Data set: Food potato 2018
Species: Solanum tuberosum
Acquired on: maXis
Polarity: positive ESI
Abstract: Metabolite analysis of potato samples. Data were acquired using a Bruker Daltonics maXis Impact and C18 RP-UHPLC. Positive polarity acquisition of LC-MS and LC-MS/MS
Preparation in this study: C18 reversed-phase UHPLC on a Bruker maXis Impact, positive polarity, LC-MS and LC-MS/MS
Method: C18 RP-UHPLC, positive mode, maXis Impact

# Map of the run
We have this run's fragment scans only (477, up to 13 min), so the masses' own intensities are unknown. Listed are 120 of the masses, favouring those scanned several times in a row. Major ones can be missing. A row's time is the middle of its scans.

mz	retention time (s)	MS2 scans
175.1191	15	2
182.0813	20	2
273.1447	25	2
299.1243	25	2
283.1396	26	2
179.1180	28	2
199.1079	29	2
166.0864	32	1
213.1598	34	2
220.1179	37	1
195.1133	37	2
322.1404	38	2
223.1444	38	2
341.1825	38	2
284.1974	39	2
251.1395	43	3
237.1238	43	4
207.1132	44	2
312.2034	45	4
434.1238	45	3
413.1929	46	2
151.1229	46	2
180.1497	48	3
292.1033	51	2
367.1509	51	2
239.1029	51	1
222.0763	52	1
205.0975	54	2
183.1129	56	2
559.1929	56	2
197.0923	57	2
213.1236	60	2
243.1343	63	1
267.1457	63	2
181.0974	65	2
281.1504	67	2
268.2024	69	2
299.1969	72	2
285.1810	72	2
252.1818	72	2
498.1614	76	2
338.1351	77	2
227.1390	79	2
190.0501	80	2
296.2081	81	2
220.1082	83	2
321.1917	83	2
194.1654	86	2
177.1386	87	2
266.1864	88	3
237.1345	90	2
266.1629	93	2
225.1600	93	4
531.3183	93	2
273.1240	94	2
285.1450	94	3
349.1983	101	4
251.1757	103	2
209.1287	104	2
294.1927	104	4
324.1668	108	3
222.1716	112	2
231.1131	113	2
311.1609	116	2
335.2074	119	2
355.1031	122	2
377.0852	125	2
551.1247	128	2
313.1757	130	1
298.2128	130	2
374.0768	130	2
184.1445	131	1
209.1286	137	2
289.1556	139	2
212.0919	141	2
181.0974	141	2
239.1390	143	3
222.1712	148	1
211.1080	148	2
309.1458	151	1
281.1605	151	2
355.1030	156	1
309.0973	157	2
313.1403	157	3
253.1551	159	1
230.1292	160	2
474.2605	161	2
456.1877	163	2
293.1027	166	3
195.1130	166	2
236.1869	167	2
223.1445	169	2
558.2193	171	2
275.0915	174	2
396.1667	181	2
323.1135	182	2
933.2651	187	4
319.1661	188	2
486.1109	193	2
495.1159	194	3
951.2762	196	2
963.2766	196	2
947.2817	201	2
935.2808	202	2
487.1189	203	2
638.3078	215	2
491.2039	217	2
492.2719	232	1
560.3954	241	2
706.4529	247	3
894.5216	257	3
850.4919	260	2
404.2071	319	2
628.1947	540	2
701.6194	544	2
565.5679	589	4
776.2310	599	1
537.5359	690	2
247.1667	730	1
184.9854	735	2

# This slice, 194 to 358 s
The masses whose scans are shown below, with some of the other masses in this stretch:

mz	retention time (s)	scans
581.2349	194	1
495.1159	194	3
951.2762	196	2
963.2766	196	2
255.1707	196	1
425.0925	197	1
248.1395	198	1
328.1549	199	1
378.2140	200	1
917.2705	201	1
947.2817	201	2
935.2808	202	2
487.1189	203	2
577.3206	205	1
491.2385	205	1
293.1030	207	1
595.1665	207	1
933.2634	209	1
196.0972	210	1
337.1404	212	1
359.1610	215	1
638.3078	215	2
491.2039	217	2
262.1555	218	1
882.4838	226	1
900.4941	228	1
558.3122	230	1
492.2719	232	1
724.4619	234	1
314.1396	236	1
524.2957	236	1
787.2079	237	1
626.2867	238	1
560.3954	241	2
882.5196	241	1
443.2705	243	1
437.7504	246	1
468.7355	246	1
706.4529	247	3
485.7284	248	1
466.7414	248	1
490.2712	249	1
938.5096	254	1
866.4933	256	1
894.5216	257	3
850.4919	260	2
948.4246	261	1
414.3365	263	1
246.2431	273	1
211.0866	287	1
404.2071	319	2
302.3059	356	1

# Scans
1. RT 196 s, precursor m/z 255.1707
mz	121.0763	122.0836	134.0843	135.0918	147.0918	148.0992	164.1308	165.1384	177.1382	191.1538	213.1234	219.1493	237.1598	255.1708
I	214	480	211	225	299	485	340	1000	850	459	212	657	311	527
Likely formula C13H22N2O3 ([M+H]+, ion C13H23N2O3+).
Peaks:
- 255.1708 C13H23N2O3+ precursor
- 237.1598 C13H21N2O2+ (H2O lost)
- 219.1493 C13H19N2O+ (2 H2O lost)
- 213.1234 C10H17N2O3+ (C3H6 lost)
- 191.1538 C12H19N2+ (CH2O2 + H2O lost)
- 177.1382 C11H17N2+ (C2H6O3 lost)
- 165.1384 C10H17N2+ (C3H6O3 lost)
- 164.1308 C10H16N2+•
- 148.0992 C9H12N2+•
- 135.0918 C8H11N2+
- 134.0843 C8H10N2+•
- 122.0836 C7H10N2+•
- 121.0763 C7H9N2+

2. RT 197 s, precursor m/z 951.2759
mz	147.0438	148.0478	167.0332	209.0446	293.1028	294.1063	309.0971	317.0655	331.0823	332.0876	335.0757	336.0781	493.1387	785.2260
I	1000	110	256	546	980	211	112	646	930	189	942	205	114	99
Likely formula C43H50O24 ([M+H]+, ion C43H51O24+). Class: Flavonoids.
Peaks:
- 785.2260 C38H41O18+
- 493.1387 C16H29O17+
- 335.0757 C16H15O8+
- 331.0823 C17H15O7+
- 317.0655 C16H13O7+
- 309.0971 C15H17O7+
- 293.1028 C15H17O6+
- 209.0446 C10H9O5+
- 167.0332 C8H7O4+
- 147.0438 C9H7O2+

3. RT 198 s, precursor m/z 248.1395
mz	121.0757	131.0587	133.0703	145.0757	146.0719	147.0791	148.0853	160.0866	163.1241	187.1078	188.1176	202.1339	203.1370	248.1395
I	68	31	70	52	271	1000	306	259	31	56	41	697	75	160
Likely formula C13H17N3O2 ([M+H]+, ion C13H18N3O2+).
Peaks:
- 248.1395 C13H18N3O2+ precursor
- 202.1339 C12H16N3+ (CH2O2 lost)
- 188.1176 C11H14N3+ (C2H4O2 lost)
- 160.0866 C9H10N3+ (C4H8O2 lost)
- 147.0791 C8H9N3+•
- 146.0719 C8H8N3+
- 145.0757 C9H9N2+
- 121.0757 C7H9N2+

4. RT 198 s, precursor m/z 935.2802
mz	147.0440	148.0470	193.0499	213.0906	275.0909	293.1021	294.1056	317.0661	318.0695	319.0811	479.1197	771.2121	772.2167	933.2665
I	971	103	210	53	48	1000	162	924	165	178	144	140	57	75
Tentative composition C43H51O23+.
Peaks:
- 771.2121 C37H39O18+
- 479.1197 C22H23O12+
- 319.0811 C16H15O7+
- 317.0661 C16H13O7+
- 293.1021 C15H17O6+
- 275.0909 C15H15O5+
- 213.0906 C14H13O2+
- 193.0499 C10H9O4+
- 147.0440 C9H7O2+

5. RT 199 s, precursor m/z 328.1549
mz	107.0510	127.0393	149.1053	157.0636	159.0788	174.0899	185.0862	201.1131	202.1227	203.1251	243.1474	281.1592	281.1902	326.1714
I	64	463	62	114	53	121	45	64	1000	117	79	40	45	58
Tentative composition C19H22NO4+. A better scan would help confirm this.
Peaks:
- 202.1227 C13H16NO+
- 201.1131 C10H17O4+
- 127.0393 C6H7O3+

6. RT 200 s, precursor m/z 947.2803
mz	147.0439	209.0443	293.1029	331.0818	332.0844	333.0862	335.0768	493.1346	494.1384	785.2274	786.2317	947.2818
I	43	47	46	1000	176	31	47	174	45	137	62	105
Tentatively Malvidin-3-(p-coumaroyl)-rutinoside-5-glucoside, COc1cc(-c2[o+]c3cc(O)cc(OC4OC(CO)C(O)C(O)C4O)c3cc2OC2OC(COC3OC(C)C(OC(=O)C=Cc4ccc(O)cc4)C(O)C3O)C(O)C(O)C2O)cc(OC)c1O or a related isomer (C44H51O23, [M]+). Class: Flavonoids.
Peaks:
- 947.2818 C44H51O23+ precursor
- 785.2274 C38H41O18+
- 493.1346 C23H25O12+
- 335.0768 C16H15O8+
- 331.0818 C17H15O7+
- 293.1029 C15H17O6+
- 209.0443 C10H9O5+
- 147.0439 C9H7O2+

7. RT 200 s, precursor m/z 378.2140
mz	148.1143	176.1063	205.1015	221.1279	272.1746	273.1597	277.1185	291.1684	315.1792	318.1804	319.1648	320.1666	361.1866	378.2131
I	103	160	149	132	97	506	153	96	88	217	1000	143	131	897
Likely formula C18H27N5O4 ([M+H]+, ion C18H28N5O4+). A better scan would help confirm this.
Peaks:
- 378.2131 C18H28N5O4+ precursor
- 361.1866 C18H25N4O4+ (NH3 lost)
- 319.1648 C17H23N2O4+ (CH5N3 lost)
- 318.1804 C17H24N3O3+ (CH4N2O lost)
- 277.1185 C14H17N2O4+
- 273.1597 C16H21N2O2+
- 272.1746 C16H22N3O+
- 221.1279 C12H17N2O2+
- 176.1063 C11H14NO+

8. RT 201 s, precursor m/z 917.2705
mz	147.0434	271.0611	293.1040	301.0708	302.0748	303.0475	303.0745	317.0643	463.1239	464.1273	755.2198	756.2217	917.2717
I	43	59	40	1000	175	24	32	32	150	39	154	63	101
Level 2: C43H49O22 | [M]+ | COc1cc(-c2[o+]c3cccc(OC4OC(CO)C(O)C(O)C4O)c3cc2OC2OC(COC3OC(C)C(OC(=O)C=Cc4ccc(O)cc4)C(O)C3O)C(O)C(O)C2O)cc(O)c1O No standard was run, so an isomer is possible.
Peaks:
- 917.2717 C43H49O22+ precursor
- 755.2198 C37H39O17+
- 463.1239 C22H23O11+
- 317.0643 C16H13O7+
- 301.0708 C16H13O6+
- 271.0611 C15H11O5+
- 147.0434 C9H7O2+

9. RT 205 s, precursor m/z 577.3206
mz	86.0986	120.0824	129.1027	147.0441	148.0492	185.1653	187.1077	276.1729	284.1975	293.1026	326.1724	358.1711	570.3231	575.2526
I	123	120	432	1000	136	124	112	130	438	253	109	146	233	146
Small ions: 129.1027 C6H13N2O+.

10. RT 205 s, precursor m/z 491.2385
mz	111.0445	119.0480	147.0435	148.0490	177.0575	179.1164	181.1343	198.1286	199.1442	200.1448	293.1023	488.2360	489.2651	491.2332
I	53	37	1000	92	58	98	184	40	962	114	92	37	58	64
Tentative composition C25H35N2O8+.
Peaks:
- 491.2332 C25H35N2O8+ precursor
- 293.1023 C15H17O6+
- 199.1442 C10H19N2O2+
- 181.1343 C10H17N2O+
- 147.0435 C9H7O2+
- 111.0445 C6H7O2+

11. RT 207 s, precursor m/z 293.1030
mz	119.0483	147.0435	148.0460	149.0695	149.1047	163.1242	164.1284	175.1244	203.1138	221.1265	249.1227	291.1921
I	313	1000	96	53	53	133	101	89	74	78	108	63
The ion is C15H17O6+. A better scan would help confirm this.
Peaks:
- 147.0435 C9H7O2+
- 119.0483 C8H7O+

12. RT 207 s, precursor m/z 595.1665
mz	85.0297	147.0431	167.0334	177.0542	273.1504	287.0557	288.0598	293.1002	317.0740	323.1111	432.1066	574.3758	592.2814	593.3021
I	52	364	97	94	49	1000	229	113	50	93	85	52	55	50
The ion is C27H31O15+. Class: Flavonoids.
Peaks:
- 323.1111 C16H19O7+
- 293.1002 C15H17O6+
- 287.0557 C15H11O6+
- 177.0542 C10H9O3+
- 167.0334 C8H7O4+
- 147.0431 C9H7O2+

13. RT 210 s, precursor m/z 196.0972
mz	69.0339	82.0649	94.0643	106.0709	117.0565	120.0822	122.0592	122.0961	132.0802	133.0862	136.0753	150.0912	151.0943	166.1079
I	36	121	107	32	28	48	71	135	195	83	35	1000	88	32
Likely formula C10H13NO3 ([M+H]+, ion C10H14NO3+).
Peaks:
- 150.0912 C9H12NO+ (CH2O2 lost)
- 132.0802 C9H10N+ (CH2O2 + H2O lost)
- 122.0961 C8H12N+ (C2H2O3 lost)
- 122.0592 C7H8NO+ (C3H6O2 lost)
- 94.0643 C6H8N+
- 82.0649 C5H8N+

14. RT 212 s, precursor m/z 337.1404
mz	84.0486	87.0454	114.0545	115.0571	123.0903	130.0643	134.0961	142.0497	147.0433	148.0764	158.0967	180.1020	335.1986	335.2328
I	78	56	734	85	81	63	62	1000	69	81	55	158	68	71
Ranked ion formulas (unconfirmed): C16H21N2O6+, score 0.53. Top candidate: [M+H]+ of C16H20N2O6. Assuming C16H21N2O6+: assigned product ions: 180.1020 C10H14NO2+, 158.0967 C11H12N+, 148.0764 C9H10NO+, 147.0433 C9H7O2+, 142.0497 C6H8NO3+, 134.0961 C9H12N+, 130.0643 C9H8N+, 114.0545 C5H8NO2+.

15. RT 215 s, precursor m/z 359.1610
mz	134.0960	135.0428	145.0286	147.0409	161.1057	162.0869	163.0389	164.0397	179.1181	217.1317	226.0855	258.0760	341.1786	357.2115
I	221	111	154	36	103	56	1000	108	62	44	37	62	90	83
Tentative composition C19H23N2O5+.
Peaks:
- 258.0760 C14H12NO4+
- 179.1181 C10H15N2O+
- 163.0389 C9H7O3+
- 145.0286 C9H5O2+
- 134.0960 C9H12N+

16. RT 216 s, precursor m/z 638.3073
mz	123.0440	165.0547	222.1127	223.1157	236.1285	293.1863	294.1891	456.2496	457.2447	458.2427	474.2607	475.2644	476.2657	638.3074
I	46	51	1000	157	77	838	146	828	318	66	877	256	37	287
Tentatively O=C(CCc1ccc(O)c(O)c1)NCCCCN(CCCNC(=O)CCc1ccc(O)c(O)c1)C(=O)CCc1ccc(O)c(O)c1 (C34H43N3O9, [M+H]+). Class: Phenols.
Ranked candidates for C34H43N3O9 [M+H]+:
- O=C(CCc1ccc(O)c(O)c1)NCCCCN(CCCNC(=O)CCc1ccc(O)c(O)c1)C(=O)CCc1ccc(O)c(O)c1 (52%)
- O=C(CCc1ccc(O)c(O)c1)NCCCNCCCCN(C(=O)CCc1ccc(O)c(O)c1)C(=O)CCc1ccc(O)c(O)c1 (in silico) (3%)
- not listed (45%)
Peaks:
- 638.3074 C34H44N3O9+ precursor
- 474.2607 C25H36N3O6+
- 458.2427 C28H32N3O3+
- 457.2447 C23H37O9+
- 456.2496 C25H34N3O5+
- 293.1863 C16H25N2O3+
- 236.1285 C13H18NO3+
- 222.1127 C12H16NO3+
- 165.0547 C9H9O3+
- 123.0440 C7H7O2+

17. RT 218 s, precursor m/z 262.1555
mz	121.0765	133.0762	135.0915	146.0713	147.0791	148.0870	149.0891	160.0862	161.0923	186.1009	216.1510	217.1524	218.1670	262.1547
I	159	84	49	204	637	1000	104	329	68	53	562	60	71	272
Likely formula C14H19N3O2 ([M+H]+, ion C14H20N3O2+). Class: Carboxylic acids and derivatives.
Peaks:
- 262.1547 C14H20N3O2+ precursor
- 160.0862 C9H10N3+
- 148.0870 C8H10N3+
- 147.0791 C8H9N3+•
- 146.0713 C8H8N3+
- 135.0915 C8H11N2+
- 133.0762 C8H9N2+
- 121.0765 C7H9N2+

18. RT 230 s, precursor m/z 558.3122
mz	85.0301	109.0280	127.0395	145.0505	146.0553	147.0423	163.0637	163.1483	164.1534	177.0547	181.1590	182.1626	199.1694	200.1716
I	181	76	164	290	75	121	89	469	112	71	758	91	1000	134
Likely formula C24H44O13 ([M+NH4]+, ion C24H48NO13+). A better scan would help confirm this.
Peaks:
- 199.1694 C12H23O2+
- 181.1590 C12H21O+
- 177.0547 C10H9O3+
- 163.1483 C12H19+
- 127.0395 C6H7O3+
- 109.0280 C6H5O2+

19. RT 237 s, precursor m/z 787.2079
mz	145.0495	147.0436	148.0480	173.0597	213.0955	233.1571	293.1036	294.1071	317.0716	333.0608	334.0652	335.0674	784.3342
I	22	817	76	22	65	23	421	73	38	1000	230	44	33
Tentative composition C37H39O19+. The call may need more than this one scan.
Peaks:
- 333.0608 C16H13O8+
- 147.0436 C9H7O2+

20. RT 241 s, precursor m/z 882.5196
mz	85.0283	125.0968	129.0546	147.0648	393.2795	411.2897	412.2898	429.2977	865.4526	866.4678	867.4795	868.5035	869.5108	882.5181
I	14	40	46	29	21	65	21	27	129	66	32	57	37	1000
Small ions: 125.0968 C8H13O+, 85.0283 C4H5O2+.

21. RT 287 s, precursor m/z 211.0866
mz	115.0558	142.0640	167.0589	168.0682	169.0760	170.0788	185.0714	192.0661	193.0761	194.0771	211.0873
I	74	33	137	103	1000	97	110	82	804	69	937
C13H10N2O, seen as [M+H]+. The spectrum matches 1-acetyl beta carboline, CC(=O)c1nccc2c1[nH]c1ccccc12 (MSI level 2).
Peaks:
- 211.0873 C13H11N2O+ precursor
- 193.0761 C13H9N2+ (H2O lost)
- 185.0714 C11H9N2O+ (C2H2 lost)
- 169.0760 C11H9N2+ (C2H2O lost)

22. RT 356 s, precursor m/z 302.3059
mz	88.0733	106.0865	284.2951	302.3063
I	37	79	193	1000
The ion is C18H40NO2+.
Peaks:
- 302.3063 C18H40NO2+ precursor
- 284.2951 C18H38NO+ (H2O lost)

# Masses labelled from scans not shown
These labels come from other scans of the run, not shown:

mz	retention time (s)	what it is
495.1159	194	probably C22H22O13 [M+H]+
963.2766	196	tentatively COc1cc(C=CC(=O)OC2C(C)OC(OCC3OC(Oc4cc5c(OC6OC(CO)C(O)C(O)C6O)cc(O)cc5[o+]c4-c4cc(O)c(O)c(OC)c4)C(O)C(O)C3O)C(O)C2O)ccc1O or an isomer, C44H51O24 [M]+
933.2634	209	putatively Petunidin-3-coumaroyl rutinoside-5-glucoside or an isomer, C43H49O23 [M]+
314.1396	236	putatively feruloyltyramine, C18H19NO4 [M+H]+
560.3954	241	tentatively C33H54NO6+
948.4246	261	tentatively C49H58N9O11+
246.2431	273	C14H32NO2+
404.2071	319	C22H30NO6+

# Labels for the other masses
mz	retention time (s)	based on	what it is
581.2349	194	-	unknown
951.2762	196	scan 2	probably C43H50O24 [M+H]+
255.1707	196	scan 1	probably C13H22N2O3 [M+H]+
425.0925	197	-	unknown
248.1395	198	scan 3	probably C13H17N3O2 [M+H]+
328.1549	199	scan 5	tentatively C19H22NO4+
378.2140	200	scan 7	probably C18H27N5O4 [M+H]+
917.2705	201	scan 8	putatively COc1cc(-c2[o+]c3cccc(OC4OC(CO)C(O)C(O)C4O)c3cc2OC2OC(COC3OC(C)C(OC(=O)C=Cc4ccc(O)cc4)C(O)C3O)C(O)C(O)C2O)cc(O)c1O or an isomer, C43H49O22 [M]+
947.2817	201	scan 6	tentatively Malvidin-3-(p-coumaroyl)-rutinoside-5-glucoside or an isomer, C44H51O23 [M]+
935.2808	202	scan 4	tentatively C43H51O23+
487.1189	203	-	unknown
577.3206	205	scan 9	unknown
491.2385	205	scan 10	tentatively C25H35N2O8+
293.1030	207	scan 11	probably C15H17O6+
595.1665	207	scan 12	C27H31O15+
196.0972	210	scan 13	probably C10H13NO3 [M+H]+
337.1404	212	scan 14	unknown
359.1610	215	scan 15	tentatively C19H23N2O5+
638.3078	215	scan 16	tentatively O=C(CCc1ccc(O)c(O)c1)NCCCCN(CCCNC(=O)CCc1ccc(O)c(O)c1)C(=O)CCc1ccc(O)c(O)c1, C34H43N3O9 [M+H]+
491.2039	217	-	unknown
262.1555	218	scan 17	probably C14H19N3O2 [M+H]+
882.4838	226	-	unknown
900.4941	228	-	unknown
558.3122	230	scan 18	probably C24H44O13 [M+NH4]+
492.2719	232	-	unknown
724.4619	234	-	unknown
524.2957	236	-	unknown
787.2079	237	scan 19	tentatively C37H39O19+
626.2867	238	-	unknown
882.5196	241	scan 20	unknown
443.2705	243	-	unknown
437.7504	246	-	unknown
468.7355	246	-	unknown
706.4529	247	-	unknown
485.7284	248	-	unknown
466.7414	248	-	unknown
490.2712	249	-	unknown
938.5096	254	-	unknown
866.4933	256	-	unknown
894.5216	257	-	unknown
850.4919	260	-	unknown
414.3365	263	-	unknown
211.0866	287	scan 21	putatively 1-acetyl beta carboline, C13H10N2O [M+H]+
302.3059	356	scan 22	C18H40NO2+